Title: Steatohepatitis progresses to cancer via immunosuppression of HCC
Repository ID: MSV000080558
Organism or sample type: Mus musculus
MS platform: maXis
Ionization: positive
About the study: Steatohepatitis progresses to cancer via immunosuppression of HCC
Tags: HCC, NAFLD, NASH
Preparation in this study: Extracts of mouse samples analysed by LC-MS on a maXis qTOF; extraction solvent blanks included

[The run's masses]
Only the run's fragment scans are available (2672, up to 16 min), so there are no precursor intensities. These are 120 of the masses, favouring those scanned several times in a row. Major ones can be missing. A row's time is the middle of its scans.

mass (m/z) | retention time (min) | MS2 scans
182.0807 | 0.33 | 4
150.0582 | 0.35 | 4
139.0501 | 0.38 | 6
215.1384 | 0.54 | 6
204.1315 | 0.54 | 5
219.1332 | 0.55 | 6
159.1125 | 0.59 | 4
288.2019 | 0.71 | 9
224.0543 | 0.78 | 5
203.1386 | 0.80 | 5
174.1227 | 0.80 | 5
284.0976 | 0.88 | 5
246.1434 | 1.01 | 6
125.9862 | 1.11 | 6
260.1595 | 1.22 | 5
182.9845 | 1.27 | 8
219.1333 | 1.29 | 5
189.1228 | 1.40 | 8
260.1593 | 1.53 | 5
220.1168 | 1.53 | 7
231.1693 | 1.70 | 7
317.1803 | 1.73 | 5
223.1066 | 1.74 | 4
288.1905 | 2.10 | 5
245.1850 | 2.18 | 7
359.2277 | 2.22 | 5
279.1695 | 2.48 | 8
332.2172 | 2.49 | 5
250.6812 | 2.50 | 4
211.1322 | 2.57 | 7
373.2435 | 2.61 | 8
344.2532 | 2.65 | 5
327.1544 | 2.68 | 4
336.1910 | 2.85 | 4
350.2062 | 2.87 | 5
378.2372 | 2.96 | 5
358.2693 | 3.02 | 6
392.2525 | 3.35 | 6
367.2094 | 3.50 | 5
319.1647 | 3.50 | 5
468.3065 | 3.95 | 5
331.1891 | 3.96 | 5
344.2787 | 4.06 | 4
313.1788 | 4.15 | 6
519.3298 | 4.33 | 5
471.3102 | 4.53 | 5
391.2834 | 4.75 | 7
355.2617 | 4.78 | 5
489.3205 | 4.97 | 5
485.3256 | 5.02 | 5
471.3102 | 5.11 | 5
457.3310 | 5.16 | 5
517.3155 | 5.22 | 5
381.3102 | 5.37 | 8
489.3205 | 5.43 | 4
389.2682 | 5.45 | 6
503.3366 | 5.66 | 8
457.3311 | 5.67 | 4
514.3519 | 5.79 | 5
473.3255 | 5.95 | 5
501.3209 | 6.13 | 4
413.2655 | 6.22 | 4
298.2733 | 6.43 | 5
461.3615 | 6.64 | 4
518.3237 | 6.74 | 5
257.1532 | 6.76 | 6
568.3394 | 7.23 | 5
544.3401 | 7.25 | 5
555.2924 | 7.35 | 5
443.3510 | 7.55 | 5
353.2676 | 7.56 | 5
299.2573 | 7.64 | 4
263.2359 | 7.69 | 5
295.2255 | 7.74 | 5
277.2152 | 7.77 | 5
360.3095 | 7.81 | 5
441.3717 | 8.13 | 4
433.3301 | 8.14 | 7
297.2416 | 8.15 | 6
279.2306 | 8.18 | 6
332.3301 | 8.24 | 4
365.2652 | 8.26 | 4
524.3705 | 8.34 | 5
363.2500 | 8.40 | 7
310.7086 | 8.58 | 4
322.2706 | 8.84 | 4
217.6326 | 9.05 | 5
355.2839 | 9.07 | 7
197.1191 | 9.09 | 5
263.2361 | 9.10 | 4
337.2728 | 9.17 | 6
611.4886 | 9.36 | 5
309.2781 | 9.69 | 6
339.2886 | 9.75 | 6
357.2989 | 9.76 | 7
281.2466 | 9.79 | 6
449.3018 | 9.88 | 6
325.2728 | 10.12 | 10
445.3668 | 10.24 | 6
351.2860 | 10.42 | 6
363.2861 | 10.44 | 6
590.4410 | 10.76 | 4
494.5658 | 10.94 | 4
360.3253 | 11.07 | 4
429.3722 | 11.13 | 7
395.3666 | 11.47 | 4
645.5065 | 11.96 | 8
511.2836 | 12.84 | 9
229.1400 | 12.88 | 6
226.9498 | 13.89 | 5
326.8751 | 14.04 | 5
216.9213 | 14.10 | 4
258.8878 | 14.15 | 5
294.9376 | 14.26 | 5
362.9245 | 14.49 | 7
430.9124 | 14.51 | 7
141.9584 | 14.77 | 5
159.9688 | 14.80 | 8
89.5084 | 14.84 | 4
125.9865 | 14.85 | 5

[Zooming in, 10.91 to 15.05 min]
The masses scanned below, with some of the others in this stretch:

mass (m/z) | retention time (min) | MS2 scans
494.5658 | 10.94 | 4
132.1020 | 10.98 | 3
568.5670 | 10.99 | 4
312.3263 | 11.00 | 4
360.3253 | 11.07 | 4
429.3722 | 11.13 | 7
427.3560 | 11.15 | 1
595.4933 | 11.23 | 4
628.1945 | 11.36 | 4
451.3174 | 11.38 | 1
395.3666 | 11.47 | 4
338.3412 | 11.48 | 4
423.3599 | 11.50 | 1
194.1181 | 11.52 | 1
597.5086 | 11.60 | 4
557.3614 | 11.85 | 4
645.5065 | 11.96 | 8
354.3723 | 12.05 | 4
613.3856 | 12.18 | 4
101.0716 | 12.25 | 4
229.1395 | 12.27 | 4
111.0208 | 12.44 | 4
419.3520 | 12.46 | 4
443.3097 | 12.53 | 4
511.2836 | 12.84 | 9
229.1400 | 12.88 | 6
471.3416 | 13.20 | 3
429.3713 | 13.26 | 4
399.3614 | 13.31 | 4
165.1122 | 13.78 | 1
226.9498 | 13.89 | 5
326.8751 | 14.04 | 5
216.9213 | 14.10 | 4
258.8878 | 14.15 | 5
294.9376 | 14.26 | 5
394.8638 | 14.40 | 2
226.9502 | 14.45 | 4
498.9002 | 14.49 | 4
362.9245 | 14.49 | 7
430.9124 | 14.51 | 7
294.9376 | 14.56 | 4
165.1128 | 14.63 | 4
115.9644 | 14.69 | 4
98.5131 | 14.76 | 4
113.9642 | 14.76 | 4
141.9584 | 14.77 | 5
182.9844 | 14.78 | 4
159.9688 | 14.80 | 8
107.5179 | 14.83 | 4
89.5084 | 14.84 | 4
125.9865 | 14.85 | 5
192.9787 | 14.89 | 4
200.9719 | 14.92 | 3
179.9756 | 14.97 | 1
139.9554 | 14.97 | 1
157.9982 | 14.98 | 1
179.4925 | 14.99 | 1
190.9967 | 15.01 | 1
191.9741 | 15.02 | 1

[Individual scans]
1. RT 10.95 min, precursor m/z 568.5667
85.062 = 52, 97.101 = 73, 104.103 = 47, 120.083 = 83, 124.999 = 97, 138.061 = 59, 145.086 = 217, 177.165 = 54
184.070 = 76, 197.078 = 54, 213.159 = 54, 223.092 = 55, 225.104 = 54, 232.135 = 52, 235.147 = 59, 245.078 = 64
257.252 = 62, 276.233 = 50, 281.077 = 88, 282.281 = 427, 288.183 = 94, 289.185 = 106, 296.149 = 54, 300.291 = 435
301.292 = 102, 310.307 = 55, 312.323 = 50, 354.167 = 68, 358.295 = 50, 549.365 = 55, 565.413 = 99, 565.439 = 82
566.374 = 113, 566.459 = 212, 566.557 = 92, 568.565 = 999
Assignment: Tentative composition C36H74NO3+. A better scan would help confirm this.

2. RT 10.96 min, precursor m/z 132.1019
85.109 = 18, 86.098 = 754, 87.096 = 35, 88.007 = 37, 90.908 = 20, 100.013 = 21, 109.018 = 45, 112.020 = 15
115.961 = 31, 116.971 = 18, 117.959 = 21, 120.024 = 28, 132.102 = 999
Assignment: Ion formula C6H14NO2+; adduct and structure open. A better scan would help confirm this.

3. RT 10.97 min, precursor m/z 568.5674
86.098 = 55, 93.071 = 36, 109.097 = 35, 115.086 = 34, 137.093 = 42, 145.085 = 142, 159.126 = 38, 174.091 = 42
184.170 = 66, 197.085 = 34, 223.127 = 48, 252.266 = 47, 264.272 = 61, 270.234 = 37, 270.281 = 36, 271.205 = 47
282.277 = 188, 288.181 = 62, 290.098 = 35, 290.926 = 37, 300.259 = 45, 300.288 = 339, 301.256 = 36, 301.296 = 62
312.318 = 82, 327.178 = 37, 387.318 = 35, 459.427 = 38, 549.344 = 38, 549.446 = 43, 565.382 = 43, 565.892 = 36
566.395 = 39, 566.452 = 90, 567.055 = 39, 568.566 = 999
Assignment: Tentative composition C36H74NO3+. A better scan would help confirm this.

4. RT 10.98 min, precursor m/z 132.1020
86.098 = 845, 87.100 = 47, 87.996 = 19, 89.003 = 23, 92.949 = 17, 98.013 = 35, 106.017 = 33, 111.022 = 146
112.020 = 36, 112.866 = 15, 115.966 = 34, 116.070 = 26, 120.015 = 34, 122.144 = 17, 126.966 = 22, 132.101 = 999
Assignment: Ion formula C6H14NO2+; adduct and structure open. A better scan would help confirm this.

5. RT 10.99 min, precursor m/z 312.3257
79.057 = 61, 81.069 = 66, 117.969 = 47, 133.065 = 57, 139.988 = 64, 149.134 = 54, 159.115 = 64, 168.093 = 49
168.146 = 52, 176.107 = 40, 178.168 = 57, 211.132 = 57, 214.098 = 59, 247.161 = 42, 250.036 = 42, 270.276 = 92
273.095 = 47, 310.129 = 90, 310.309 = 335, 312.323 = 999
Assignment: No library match. Ranked ion formulas (unconfirmed): C20H42NO+ 0.23. By mass alone: 81.069 C6H9+.

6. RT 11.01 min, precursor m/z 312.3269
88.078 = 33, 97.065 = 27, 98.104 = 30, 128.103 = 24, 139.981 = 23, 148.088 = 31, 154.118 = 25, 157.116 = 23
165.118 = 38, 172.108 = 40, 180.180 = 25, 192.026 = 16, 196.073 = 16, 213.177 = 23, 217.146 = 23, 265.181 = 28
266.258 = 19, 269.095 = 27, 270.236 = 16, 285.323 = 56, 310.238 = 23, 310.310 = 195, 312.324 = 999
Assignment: Tentative composition C20H42NO+. A better scan would help confirm this.

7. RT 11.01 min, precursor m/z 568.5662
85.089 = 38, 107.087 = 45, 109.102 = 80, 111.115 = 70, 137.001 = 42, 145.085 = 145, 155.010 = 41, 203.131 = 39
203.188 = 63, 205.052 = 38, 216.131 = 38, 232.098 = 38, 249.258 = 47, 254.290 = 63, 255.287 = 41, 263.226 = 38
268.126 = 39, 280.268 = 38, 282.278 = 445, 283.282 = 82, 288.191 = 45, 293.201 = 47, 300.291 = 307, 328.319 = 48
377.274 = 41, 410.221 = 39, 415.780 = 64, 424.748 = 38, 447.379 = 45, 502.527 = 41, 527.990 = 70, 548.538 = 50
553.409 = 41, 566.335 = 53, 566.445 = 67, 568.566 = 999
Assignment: Tentative composition C36H74NO3+.

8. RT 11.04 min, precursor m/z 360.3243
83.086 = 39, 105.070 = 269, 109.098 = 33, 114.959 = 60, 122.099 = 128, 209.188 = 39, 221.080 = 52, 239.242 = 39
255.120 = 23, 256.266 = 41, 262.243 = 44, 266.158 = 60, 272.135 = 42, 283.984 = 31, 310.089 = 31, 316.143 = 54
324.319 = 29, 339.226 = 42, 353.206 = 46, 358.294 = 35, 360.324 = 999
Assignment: Ion formula C24H42NO+; adduct and structure open.

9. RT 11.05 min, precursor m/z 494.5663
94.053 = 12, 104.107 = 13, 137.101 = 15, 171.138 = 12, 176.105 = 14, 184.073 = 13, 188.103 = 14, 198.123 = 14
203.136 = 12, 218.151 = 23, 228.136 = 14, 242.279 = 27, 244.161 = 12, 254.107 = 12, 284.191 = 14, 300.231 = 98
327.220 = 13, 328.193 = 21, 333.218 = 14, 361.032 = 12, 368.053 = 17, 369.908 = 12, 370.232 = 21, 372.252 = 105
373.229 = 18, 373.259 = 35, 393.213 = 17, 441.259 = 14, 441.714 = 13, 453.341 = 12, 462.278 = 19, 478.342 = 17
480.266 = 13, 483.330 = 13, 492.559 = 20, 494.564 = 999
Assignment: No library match. Formula: undetermined. By mass alone: 104.107 C5H14NO+.

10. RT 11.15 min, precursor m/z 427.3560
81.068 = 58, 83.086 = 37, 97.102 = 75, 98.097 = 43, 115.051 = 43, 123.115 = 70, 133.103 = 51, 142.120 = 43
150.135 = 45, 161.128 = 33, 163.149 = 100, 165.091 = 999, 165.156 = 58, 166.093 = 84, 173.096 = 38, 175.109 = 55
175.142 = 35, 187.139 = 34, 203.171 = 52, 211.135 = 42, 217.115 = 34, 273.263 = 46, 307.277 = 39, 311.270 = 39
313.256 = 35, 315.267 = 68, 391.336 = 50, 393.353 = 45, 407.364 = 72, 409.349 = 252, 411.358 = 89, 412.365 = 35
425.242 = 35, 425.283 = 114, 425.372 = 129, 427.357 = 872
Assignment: Ion C29H47O2+, likely [M+H]+ of C29H46O2; structure open. Estimated probability 0.82. Likely class: Prenol lipids.
Peak assignments:
165.091: C10H13O2+
315.267: C22H35O+
391.336: C29H43+
427.357: precursor
Structure candidates for C29H46O2 [M+H]+, most likely first:
CC(C)=CCCC(C)=CCCC(C)CCCC1(C)CCc2c(C)c(O)c(C)c(C)c2O1 0.31
Cc1c(C)c2c(c(C)c1O)CCC(C)(CCCC(C)CC=CC(C)C=CCC(C)C)O2 0.10
C=CC(C(C)CCC=C(C)CCCC(C)C)C1(C)CCc2c(C)c(O)c(C)c(C)c2O1 0.06
CC(C)=CCCC(C)CCCC(C)=CCCC1(C)CCc2c(C)c(O)c(C)c(C)c2O1 (in silico) 0.03
none of these 0.50

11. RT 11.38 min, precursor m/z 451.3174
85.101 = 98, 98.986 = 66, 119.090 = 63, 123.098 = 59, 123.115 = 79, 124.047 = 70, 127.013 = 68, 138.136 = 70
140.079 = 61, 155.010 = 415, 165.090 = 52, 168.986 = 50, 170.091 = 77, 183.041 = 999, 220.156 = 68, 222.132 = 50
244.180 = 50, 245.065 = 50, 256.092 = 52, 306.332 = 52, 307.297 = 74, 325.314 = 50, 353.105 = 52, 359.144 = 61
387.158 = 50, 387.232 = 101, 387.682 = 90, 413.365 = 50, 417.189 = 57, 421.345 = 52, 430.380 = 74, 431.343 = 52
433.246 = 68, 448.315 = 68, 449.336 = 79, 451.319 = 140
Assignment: Tentatively the lipid LPA O-20:1 (C23H47O6P, [M+H]+). A better scan would help confirm this. Estimated probability 0.55.
Peak assignments:
85.101: C6H13+
155.010: C3H8O5P+
165.090: C10H13O2+
183.041: C5H12O5P+
307.297: C21H39O+
451.319: precursor

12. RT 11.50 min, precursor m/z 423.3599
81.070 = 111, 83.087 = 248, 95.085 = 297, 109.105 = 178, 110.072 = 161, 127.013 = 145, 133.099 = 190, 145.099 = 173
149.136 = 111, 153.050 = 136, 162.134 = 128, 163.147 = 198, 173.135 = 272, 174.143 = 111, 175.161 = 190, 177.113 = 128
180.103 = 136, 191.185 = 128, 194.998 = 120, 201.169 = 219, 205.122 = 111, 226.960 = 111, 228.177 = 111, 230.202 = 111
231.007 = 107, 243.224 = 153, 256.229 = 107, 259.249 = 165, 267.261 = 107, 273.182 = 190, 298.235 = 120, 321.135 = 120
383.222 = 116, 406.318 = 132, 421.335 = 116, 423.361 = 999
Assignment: Tentative composition C30H47O+. Some main peaks are unassigned, so the spectrum may be mixed.

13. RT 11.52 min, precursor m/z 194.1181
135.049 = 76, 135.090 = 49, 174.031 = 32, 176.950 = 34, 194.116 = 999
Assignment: Tentative composition C11H16NO2+. A better scan would help confirm this.

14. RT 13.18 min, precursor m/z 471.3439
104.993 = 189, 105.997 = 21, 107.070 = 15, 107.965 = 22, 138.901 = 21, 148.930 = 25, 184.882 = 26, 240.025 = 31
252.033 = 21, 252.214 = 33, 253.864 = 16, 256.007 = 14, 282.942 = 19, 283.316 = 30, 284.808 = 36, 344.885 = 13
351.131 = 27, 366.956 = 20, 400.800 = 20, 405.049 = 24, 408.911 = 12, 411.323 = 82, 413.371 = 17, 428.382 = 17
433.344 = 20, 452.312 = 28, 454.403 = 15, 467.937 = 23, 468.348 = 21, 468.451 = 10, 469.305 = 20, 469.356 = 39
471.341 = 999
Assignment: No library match. Formula: undetermined. Losses from the precursor: C2H4O2 to 411.323. By mass alone: 107.070 C4H11O3+.

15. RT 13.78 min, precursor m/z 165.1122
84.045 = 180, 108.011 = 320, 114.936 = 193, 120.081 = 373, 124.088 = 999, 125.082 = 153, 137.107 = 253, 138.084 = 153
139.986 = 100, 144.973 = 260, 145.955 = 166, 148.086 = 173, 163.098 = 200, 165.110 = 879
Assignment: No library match. Formula: undetermined. Losses from the precursor: NH3 to 148.086. By mass alone: 148.086 C8H10N3+, 137.107 C8H13N2+, 120.081 C8H10N+. Possible markers: 120.081 (phenylalanine immonium).

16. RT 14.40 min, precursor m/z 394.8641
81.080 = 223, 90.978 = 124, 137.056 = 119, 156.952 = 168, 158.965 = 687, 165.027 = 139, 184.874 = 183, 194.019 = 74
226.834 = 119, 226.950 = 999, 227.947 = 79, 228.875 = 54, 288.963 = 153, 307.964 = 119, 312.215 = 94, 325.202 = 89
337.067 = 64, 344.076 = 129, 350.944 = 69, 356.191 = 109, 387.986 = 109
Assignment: Likely inorganic or metal-containing ion. Estimated probability 0.65.

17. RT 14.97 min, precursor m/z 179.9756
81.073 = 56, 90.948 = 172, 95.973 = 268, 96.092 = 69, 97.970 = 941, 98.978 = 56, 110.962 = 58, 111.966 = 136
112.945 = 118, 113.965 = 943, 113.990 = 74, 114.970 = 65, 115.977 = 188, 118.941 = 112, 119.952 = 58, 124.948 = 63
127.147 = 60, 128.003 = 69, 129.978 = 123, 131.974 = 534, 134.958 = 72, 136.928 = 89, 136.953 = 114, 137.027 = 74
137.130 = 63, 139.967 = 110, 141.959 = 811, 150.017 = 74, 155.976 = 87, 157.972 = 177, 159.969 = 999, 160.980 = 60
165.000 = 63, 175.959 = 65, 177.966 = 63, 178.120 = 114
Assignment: Likely inorganic or metal-containing ion. Estimated probability 0.65.

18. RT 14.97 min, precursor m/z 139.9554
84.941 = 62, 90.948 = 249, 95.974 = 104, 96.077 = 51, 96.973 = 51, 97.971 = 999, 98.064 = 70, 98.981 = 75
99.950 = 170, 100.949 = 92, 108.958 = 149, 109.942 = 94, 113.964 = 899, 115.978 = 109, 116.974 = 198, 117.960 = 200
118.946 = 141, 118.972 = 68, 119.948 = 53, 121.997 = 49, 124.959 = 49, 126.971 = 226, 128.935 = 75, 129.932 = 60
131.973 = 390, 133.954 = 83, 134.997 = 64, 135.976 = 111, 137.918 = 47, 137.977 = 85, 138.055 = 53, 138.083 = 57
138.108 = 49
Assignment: Likely inorganic or metal-containing ion. Estimated probability 0.80.

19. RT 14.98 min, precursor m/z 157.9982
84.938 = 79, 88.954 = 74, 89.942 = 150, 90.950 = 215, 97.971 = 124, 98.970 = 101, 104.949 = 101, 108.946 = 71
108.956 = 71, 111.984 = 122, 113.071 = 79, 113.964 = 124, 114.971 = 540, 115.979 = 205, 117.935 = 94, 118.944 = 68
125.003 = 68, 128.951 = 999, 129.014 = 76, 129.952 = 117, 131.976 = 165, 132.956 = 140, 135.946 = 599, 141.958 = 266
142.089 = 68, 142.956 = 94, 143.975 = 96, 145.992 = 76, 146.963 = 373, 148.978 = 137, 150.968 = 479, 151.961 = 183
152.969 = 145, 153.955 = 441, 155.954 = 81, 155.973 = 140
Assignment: Likely inorganic or metal-containing ion. Estimated probability 0.65.

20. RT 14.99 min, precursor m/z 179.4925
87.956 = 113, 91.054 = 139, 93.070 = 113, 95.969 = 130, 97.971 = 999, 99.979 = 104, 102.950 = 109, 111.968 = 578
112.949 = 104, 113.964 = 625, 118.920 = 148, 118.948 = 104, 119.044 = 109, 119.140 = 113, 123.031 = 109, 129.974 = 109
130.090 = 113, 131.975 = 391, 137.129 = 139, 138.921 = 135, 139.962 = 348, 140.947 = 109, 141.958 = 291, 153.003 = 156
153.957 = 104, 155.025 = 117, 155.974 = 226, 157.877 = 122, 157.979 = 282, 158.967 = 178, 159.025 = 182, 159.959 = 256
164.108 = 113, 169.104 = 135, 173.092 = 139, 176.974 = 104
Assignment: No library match. Formula: undetermined.

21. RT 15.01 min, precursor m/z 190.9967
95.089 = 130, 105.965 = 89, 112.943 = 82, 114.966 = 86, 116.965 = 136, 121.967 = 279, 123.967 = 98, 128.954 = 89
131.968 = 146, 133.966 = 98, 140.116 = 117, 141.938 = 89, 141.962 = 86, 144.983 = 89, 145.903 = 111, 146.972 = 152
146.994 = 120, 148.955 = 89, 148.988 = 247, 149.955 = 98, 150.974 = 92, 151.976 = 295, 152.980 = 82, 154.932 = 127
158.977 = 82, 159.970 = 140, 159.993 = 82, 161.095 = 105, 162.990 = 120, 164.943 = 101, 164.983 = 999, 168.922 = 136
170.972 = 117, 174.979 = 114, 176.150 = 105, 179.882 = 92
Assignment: Likely inorganic or metal-containing ion. Estimated probability 0.65.

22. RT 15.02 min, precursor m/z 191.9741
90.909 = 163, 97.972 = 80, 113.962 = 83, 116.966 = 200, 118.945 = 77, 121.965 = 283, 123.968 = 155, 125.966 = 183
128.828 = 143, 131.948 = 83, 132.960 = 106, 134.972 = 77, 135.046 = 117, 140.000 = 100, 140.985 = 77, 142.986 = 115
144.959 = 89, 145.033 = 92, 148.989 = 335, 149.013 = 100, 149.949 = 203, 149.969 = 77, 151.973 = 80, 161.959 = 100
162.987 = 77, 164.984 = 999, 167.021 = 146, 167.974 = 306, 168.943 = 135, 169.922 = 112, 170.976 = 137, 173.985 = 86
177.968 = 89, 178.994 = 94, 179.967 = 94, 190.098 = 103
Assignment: Likely inorganic or metal-containing ion. Estimated probability 0.65.

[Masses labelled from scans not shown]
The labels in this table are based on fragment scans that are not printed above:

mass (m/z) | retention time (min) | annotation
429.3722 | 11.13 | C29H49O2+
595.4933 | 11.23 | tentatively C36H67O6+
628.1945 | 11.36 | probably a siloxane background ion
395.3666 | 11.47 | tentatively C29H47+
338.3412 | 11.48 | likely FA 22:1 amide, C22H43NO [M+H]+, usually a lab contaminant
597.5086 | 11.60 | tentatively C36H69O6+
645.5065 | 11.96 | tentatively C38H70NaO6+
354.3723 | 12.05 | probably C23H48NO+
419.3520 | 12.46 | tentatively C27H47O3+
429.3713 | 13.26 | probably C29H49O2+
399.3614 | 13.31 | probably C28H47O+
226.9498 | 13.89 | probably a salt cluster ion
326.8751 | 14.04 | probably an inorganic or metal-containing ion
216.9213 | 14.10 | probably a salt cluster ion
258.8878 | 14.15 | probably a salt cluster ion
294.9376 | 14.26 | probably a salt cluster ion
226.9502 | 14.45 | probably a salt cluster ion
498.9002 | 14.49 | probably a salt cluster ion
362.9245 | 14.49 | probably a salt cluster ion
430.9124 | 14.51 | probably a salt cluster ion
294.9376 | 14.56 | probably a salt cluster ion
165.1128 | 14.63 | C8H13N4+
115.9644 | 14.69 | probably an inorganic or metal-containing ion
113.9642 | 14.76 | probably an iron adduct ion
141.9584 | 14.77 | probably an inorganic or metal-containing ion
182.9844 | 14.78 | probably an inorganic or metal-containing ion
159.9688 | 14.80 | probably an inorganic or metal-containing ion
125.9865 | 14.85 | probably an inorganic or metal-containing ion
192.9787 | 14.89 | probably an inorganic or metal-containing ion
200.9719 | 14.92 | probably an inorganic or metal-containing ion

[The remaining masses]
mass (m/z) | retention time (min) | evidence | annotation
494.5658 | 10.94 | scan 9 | unknown
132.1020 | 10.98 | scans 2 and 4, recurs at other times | probably C6H14NO2+ (perhaps background, or a peak's tail)
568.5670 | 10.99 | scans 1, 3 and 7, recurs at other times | tentatively C36H74NO3+ (perhaps background, or a peak's tail)
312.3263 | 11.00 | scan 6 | tentatively C20H42NO+
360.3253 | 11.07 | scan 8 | probably C24H42NO+
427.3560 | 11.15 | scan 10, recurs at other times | probably C29H46O2 [M+H]+ (perhaps background, or a peak's tail)
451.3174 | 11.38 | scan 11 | tentatively LPA O-20:1, C23H47O6P [M+H]+
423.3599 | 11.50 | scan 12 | tentatively C30H47O+ (the spectrum may be mixed)
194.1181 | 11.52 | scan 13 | tentatively C11H16NO2+
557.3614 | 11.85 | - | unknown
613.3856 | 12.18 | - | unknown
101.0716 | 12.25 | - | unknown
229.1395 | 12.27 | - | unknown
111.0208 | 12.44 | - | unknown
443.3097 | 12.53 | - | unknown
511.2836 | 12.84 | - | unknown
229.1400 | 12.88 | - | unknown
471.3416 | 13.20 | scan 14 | unknown
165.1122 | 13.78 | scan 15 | unknown
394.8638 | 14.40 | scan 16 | probably an inorganic or metal-containing ion
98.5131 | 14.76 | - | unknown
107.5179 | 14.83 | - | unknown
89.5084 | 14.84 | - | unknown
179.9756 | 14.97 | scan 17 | probably an inorganic or metal-containing ion
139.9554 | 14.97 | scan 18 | probably an inorganic or metal-containing ion
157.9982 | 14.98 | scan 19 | probably an inorganic or metal-containing ion
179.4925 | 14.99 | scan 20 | unknown
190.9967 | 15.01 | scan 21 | probably an inorganic or metal-containing ion
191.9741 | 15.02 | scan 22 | probably an inorganic or metal-containing ion